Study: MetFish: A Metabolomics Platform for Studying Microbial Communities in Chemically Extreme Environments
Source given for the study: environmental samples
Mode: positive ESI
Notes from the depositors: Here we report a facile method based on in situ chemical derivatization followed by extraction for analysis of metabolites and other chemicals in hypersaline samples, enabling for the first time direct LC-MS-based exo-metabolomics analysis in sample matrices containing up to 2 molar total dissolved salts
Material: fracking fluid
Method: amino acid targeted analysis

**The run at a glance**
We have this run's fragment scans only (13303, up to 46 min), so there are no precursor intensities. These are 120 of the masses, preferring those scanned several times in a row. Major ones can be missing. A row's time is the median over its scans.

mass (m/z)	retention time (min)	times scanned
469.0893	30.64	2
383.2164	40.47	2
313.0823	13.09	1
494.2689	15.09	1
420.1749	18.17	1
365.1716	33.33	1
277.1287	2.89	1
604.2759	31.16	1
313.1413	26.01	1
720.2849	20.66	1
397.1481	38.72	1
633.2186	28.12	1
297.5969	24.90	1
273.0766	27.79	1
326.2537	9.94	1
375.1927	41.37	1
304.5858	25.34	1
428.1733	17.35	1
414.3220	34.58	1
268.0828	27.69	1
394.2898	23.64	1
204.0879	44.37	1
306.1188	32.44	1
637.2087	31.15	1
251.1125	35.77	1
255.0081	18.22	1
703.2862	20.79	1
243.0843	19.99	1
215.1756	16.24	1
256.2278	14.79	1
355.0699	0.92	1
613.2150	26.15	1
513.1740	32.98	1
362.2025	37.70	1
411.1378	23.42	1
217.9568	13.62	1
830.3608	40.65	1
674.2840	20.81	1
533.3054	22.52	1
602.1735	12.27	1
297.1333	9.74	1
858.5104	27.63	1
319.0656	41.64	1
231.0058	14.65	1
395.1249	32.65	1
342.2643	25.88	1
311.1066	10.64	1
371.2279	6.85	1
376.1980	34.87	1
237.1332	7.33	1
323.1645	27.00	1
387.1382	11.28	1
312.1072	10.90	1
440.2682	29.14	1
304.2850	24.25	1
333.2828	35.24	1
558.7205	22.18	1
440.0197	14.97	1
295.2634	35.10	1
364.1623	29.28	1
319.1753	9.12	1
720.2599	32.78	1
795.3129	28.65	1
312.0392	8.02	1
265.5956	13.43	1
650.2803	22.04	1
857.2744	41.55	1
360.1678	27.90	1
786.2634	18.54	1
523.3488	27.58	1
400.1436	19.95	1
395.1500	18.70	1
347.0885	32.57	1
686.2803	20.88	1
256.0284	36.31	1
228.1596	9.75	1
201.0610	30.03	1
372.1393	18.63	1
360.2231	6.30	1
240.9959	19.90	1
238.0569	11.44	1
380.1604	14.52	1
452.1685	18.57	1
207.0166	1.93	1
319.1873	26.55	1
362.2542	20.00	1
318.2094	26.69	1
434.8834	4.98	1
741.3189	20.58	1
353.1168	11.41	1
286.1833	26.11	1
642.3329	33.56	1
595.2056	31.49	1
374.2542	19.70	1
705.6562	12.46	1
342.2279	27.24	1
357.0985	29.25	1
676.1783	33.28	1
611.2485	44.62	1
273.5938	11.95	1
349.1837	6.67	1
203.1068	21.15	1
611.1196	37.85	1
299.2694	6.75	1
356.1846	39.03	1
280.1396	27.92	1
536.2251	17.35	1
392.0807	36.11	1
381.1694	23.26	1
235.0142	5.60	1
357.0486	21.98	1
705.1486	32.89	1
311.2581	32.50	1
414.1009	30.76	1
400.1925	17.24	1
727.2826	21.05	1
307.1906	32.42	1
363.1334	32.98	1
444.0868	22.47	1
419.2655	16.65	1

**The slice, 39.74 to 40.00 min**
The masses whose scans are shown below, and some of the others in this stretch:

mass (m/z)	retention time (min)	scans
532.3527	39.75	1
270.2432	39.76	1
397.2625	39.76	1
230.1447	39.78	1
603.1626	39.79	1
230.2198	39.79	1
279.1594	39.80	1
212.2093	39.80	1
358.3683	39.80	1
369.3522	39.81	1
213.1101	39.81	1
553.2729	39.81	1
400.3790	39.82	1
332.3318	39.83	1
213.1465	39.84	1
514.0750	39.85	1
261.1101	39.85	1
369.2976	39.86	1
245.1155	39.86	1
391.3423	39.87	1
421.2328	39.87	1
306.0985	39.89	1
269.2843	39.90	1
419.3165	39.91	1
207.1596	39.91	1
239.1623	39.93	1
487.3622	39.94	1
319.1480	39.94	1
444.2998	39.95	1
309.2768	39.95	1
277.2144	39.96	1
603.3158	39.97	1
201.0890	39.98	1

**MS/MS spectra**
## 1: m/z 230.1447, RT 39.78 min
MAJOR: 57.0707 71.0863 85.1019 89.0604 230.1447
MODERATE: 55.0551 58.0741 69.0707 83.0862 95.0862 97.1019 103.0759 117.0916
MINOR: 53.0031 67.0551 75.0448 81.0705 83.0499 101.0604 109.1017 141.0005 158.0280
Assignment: Likely formula C10H22O4 ([M+Na]+, ion C10H22NaO4+). The selected precursor is its M+1 isotope peak.

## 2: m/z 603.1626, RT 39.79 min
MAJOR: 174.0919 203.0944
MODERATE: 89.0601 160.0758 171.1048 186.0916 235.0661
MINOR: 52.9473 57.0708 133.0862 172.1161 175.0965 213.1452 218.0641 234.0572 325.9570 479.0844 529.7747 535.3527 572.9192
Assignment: Fragments with one fitting formula: 89.0601 C4H9O2+, 57.0708 C4H9+. Often a marker: 89.0601 (polyethylene glycol unit); isomers are possible. No formula scored well. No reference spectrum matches.

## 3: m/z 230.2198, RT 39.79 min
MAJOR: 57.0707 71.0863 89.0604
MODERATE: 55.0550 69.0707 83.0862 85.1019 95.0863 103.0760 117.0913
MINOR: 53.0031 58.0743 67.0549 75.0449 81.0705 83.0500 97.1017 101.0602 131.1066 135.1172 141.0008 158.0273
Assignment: Tentatively Myristic acid, CCCCCCCCCCCCCC(=O)O or a related isomer (C14H28O2, [M+H]+). Class: Fatty Acyls. The selected precursor is its M+1 isotope peak.

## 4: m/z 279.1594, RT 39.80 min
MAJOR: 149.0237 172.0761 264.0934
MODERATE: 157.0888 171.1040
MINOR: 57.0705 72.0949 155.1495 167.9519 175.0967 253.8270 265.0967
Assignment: Likely formula C16H22O4 ([M+H]+, ion C16H23O4+).

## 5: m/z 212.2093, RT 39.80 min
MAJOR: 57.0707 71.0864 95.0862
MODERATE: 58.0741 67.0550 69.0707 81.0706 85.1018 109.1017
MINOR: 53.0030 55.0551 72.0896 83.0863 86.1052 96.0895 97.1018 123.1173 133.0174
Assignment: Tentatively Myristic acid, CCCCCCCCCCCCCC(=O)O or a related isomer (C14H28O2, [M+H-H2O]+). Class: Fatty Acyls. The selected precursor is its M+1 isotope peak.

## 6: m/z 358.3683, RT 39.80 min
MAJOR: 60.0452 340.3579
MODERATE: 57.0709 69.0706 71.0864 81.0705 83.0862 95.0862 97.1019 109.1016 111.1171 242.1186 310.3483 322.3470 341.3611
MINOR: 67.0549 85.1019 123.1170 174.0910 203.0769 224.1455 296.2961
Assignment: Likely formula C22H47NO2 ([M+H]+, ion C22H48NO2+).
Annotated peaks:
57.0709: C4H9+
60.0452: C2H6NO+
67.0549: C5H7+
69.0706: C5H9+
71.0864: C5H11+
81.0705: C6H9+
83.0862: C6H11+
85.1019: C6H13+
95.0862: C7H11+
97.1019: C7H13+
109.1016: C8H13+
111.1171: C8H15+
123.1170: C9H15+
310.3483: C21H44N+ loss of CH4O2
340.3579: C22H46NO+ loss of H2O

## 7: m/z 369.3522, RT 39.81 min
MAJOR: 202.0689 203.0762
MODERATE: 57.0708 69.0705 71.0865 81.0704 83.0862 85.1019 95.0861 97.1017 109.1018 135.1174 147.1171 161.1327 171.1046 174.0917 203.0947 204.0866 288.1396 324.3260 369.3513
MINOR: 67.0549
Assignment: Ion formula probably C27H45+. This spectrum alone may not be enough to confirm it.

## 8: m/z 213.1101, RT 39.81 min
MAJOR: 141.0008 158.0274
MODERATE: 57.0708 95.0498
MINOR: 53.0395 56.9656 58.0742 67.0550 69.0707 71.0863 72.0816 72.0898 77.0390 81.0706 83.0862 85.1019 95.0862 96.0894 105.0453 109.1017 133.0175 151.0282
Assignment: Fragments with one fitting formula: 71.0863 C5H11+, 57.0708 C4H9+. No formula scored well. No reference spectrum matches.

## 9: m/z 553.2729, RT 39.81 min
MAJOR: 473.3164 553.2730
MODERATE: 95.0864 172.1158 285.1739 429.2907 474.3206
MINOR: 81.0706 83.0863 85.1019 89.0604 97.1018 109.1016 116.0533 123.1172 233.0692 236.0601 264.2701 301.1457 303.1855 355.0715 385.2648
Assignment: Precursor loses SO3 to 473.3164. Fragments with one fitting formula: 123.1172 C9H15+, 109.1016 C8H13+, 97.1018 C7H13+, 95.0864 C7H11+, 89.0604 C4H9O2+, 85.1019 C6H13+, 83.0863 C6H11+, 81.0706 C6H9+. No formula scored well. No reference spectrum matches.

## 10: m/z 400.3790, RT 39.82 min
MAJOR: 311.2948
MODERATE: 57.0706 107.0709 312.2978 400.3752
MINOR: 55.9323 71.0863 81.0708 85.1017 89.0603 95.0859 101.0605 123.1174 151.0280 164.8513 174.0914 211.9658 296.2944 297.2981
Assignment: Ion formula C24H50NO3+; adduct and structure open.
Annotated peaks:
57.0706: C4H9+
107.0709: C4H11O3+
311.2948: C20H39O2+ loss of C4H11NO
Possible structures for C24H50NO3 [M]+ (probability):
2-hydroxyethyl-dimethyl-(2-octadecanoyloxyethyl)azanium, CCCCCCCCCCCCCCCCCC(=O)OCC[N+](C)(C)CCO 0.37
other 0.63

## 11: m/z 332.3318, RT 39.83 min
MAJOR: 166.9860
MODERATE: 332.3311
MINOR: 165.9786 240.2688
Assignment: Ion formula probably C23H42N+. Much of the strong signal is not assigned to this ion.

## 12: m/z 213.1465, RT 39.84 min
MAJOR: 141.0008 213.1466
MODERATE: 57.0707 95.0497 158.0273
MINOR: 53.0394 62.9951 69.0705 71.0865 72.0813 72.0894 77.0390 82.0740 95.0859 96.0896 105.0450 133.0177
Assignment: Fragments with one fitting formula: 71.0865 C5H11+, 57.0707 C4H9+. No formula scored well. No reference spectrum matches.

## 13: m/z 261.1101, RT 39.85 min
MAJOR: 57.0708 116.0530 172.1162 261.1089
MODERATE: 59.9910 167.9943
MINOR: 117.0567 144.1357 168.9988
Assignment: Fragments with one fitting formula: 57.0708 C4H9+. Formula candidates: C11H21N2OS2+ 0.10. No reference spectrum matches.

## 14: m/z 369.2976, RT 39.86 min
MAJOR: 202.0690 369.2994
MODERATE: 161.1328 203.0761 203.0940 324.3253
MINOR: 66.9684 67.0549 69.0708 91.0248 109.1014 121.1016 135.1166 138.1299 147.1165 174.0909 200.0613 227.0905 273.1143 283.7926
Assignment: Fragments with one fitting formula: 161.1328 C12H17+, 121.1016 C9H13+, 109.1014 C8H13+, 69.0708 C5H9+, 67.0549 C5H7+. No formula scored well. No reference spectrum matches.

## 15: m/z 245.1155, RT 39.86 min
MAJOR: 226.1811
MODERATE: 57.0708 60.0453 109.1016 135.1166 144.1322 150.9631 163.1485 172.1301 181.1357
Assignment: Fragments with one fitting formula: 109.1016 C8H13+, 60.0453 C2H6NO+, 57.0708 C4H9+. No formula scored well. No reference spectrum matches.

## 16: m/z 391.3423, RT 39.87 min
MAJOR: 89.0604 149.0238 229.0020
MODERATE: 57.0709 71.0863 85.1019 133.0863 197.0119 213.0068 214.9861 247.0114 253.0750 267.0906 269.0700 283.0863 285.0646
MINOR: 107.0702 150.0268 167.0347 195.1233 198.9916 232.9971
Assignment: Likely formula C22H46O5 ([M+H]+, ion C22H47O5+).

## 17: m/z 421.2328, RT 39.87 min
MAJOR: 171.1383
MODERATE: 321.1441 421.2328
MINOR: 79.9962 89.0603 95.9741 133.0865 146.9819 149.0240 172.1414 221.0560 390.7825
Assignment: Likely formula C18H39O7P ([M+Na]+, ion C18H39NaO7P+). Class: Organic phosphoric acids and derivatives.
Annotated peaks:
89.0603: C4H9O2+
133.0865: C6H13O3+
146.9819: C2H5NaO4P+
171.1383: C10H19O2+
221.0560: C6H15NaO5P+
321.1441: C12H27NaO6P+
421.2328: precursor
Possible structures for C18H39O7P [M+Na]+ (probability):
Tri(butoxyethyl)phosphate, CCCCOCCOP(=O)(OCCOCCCC)OCCOCCCC 0.43
tris[2-(2-methylpropoxy)ethyl] phosphate, CC(C)COCCOP(=O)(OCCOCC(C)C)OCCOCC(C)C 0.03
other 0.54

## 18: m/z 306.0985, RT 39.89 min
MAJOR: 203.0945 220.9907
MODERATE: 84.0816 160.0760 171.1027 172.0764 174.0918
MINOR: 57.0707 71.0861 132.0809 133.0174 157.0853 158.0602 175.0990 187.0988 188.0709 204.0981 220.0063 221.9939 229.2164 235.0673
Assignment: Fragments with one fitting formula: 132.0809 C9H10N+, 84.0816 C5H10N+, 57.0707 C4H9+. Often a marker: 84.0816 (lysine or pipecolate immonium); isomers are possible. No formula scored well. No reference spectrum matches.

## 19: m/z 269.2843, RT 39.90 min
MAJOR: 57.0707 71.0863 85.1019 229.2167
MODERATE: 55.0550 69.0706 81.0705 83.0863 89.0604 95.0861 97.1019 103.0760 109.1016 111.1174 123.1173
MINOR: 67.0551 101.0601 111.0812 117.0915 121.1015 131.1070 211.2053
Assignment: Ion formula probably C18H37O+.
Annotated peaks:
55.0550: C4H7+
57.0707: C4H9+
67.0551: C5H7+
69.0706: C5H9+
71.0863: C5H11+
81.0705: C6H9+
83.0863: C6H11+
85.1019: C6H13+
95.0861: C7H11+
97.1019: C7H13+
109.1016: C8H13+
111.1174: C8H15+
123.1173: C9H15+

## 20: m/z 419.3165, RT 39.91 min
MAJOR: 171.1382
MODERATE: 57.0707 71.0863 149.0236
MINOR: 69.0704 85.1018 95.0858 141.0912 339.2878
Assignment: Ion formula C26H43O4+; adduct and structure open. Class: Benzene and substituted derivatives.
Annotated peaks:
57.0707: C4H9+
71.0863: C5H11+
85.1018: C6H13+
141.0912: C8H13O2+
149.0236: C8H5O3+
171.1382: C10H19O2+

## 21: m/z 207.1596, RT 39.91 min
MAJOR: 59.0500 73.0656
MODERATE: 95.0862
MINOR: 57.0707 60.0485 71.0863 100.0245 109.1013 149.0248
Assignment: Ion formula probably C10H23O4+.
Annotated peaks:
57.0707: C4H9+
59.0500: C3H7O+
73.0656: C4H9O+
95.0862: C7H11+
Possible structures for C10H22O4 [M+H]+ (probability):
COCC(C)OCC(C)OCC(C)O 0.34
1-[2-(2-methoxypropoxy)propoxy]propan-2-ol, COC(C)COC(C)COCC(C)O 0.03
other 0.63

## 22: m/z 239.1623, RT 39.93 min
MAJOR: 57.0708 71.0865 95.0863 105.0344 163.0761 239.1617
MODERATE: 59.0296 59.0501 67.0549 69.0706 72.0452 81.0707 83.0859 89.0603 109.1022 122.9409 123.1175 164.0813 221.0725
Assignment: Ion formula probably C12H24NaO3+. This spectrum alone may not be enough to confirm it.
Annotated peaks:
57.0708: C4H9+
59.0501: C3H7O+
67.0549: C5H7+
69.0706: C5H9+
71.0865: C5H11+
81.0707: C6H9+
83.0859: C6H11+
95.0863: C7H11+
109.1022: C8H13+
123.1175: C9H15+
239.1617: precursor

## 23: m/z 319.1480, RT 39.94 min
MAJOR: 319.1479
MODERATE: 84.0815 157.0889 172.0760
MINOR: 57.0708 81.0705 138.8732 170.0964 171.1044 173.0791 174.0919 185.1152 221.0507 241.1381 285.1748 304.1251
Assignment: Likely N,N-dimethyl-5-piperidin-1-ylsulfonylnaphthalen-1-amine, CN(C)c1cccc2c(S(=O)(=O)N3CCCCC3)cccc12 (C17H22N2O2S, [M+H]+). Class: Naphthalenes.
Annotated peaks:
84.0815: C5H10N+ tetrahydropyridinium (piperidine type)
157.0889: C11H11N+•
172.0760: C11H10NO+
319.1479: precursor
Possible structures for C17H22N2O2S [M+H]+ (probability):
N,N-dimethyl-5-piperidin-1-ylsulfonylnaphthalen-1-amine, CN(C)c1cccc2c(S(=O)(=O)N3CCCCC3)cccc12 0.73
other 0.27

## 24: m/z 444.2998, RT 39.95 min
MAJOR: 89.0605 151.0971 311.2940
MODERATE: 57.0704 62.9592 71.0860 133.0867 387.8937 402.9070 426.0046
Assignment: Likely formula C20H42O7S ([M+NH4]+, ion C20H46NO7S+).
Annotated peaks:
57.0704: C4H9+
71.0860: C5H11+
89.0605: C4H9O2+
133.0867: C6H13O3+
151.0971: C6H15O4+
Possible structures for C20H42O7S [M+NH4]+ (probability):
2-[2-(2-tetradecoxyethoxy)ethoxy]ethyl hydrogen sulfate, CCCCCCCCCCCCCCOCCOCCOCCOS(=O)(=O)O 0.36
other 0.64

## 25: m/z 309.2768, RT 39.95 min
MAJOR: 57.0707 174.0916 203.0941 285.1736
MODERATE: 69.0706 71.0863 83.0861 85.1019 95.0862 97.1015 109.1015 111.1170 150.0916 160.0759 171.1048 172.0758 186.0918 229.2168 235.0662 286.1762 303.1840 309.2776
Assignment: Fragments with one fitting formula: 109.1015 C8H13+, 97.1015 C7H13+, 95.0862 C7H11+, 85.1019 C6H13+, 83.0861 C6H11+, 71.0863 C5H11+, 69.0706 C5H9+, 57.0707 C4H9+. No formula scored well. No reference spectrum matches.

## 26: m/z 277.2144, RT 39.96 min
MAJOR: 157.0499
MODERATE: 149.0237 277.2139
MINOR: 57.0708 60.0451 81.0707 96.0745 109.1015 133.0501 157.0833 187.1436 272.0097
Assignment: Ion formula C16H30NaO2+; adduct and structure open. This ion alone may not settle the call. Much of the strong signal is not assigned to this ion.

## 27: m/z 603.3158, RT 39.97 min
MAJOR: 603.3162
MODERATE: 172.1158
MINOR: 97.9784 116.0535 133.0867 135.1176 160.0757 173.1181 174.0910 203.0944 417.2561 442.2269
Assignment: Fragments with one fitting formula: 135.1176 C10H15+, 133.0867 C6H13O3+. No formula scored well. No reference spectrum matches.

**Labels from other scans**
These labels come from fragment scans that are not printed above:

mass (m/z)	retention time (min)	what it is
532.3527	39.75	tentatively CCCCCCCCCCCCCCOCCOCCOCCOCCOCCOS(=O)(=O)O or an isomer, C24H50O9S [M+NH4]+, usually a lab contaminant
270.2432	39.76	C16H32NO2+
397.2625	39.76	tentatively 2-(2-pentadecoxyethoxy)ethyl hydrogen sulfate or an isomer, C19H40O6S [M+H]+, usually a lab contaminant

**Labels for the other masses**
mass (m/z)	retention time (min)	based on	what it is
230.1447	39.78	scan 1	perhaps an isotope peak of C10H22NaO4+
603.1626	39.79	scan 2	unknown
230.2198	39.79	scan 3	perhaps an isotope peak of C14H29O2+
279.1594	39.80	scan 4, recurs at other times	probably C16H22O4 [M+H]+ (perhaps background, or a peak's tail)
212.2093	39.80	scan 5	perhaps an isotope peak of C14H27O+
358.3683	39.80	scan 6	probably C22H47NO2 [M+H]+
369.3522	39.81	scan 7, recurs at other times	tentatively C27H45+ (perhaps background, or a peak's tail)
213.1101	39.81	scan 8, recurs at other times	unknown (perhaps background, or a peak's tail)
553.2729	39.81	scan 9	unknown
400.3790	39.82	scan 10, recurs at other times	C24H50NO3+ (perhaps background, or a peak's tail)
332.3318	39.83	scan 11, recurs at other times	tentatively C23H42N+ (the spectrum may be mixed) (perhaps background, or a peak's tail)
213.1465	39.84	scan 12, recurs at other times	unknown (perhaps background, or a peak's tail)
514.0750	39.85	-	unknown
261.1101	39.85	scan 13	unknown
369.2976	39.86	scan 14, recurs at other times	unknown (perhaps background, or a peak's tail)
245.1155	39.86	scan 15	unknown
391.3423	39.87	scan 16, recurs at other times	probably C22H46O5 [M+H]+ (perhaps background, or a peak's tail)
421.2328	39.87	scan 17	probably C18H39O7P [M+Na]+
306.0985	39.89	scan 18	unknown
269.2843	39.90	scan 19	tentatively C18H37O+
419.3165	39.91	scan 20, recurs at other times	C26H43O4+ (perhaps background, or a peak's tail)
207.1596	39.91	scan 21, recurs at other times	tentatively C10H23O4+ (perhaps background, or a peak's tail)
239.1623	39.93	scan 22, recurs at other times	tentatively C12H24NaO3+ (perhaps background, or a peak's tail)
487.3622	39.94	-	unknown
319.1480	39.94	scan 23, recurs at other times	likely N,N-dimethyl-5-piperidin-1-ylsulfonylnaphthalen-1-amine, C17H22N2O2S [M+H]+ (perhaps background, or a peak's tail)
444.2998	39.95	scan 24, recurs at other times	probably C20H42O7S [M+NH4]+ (perhaps background, or a peak's tail)
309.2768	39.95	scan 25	unknown
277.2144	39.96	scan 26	probably C16H30NaO2+ (the spectrum may be mixed)
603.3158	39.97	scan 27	unknown
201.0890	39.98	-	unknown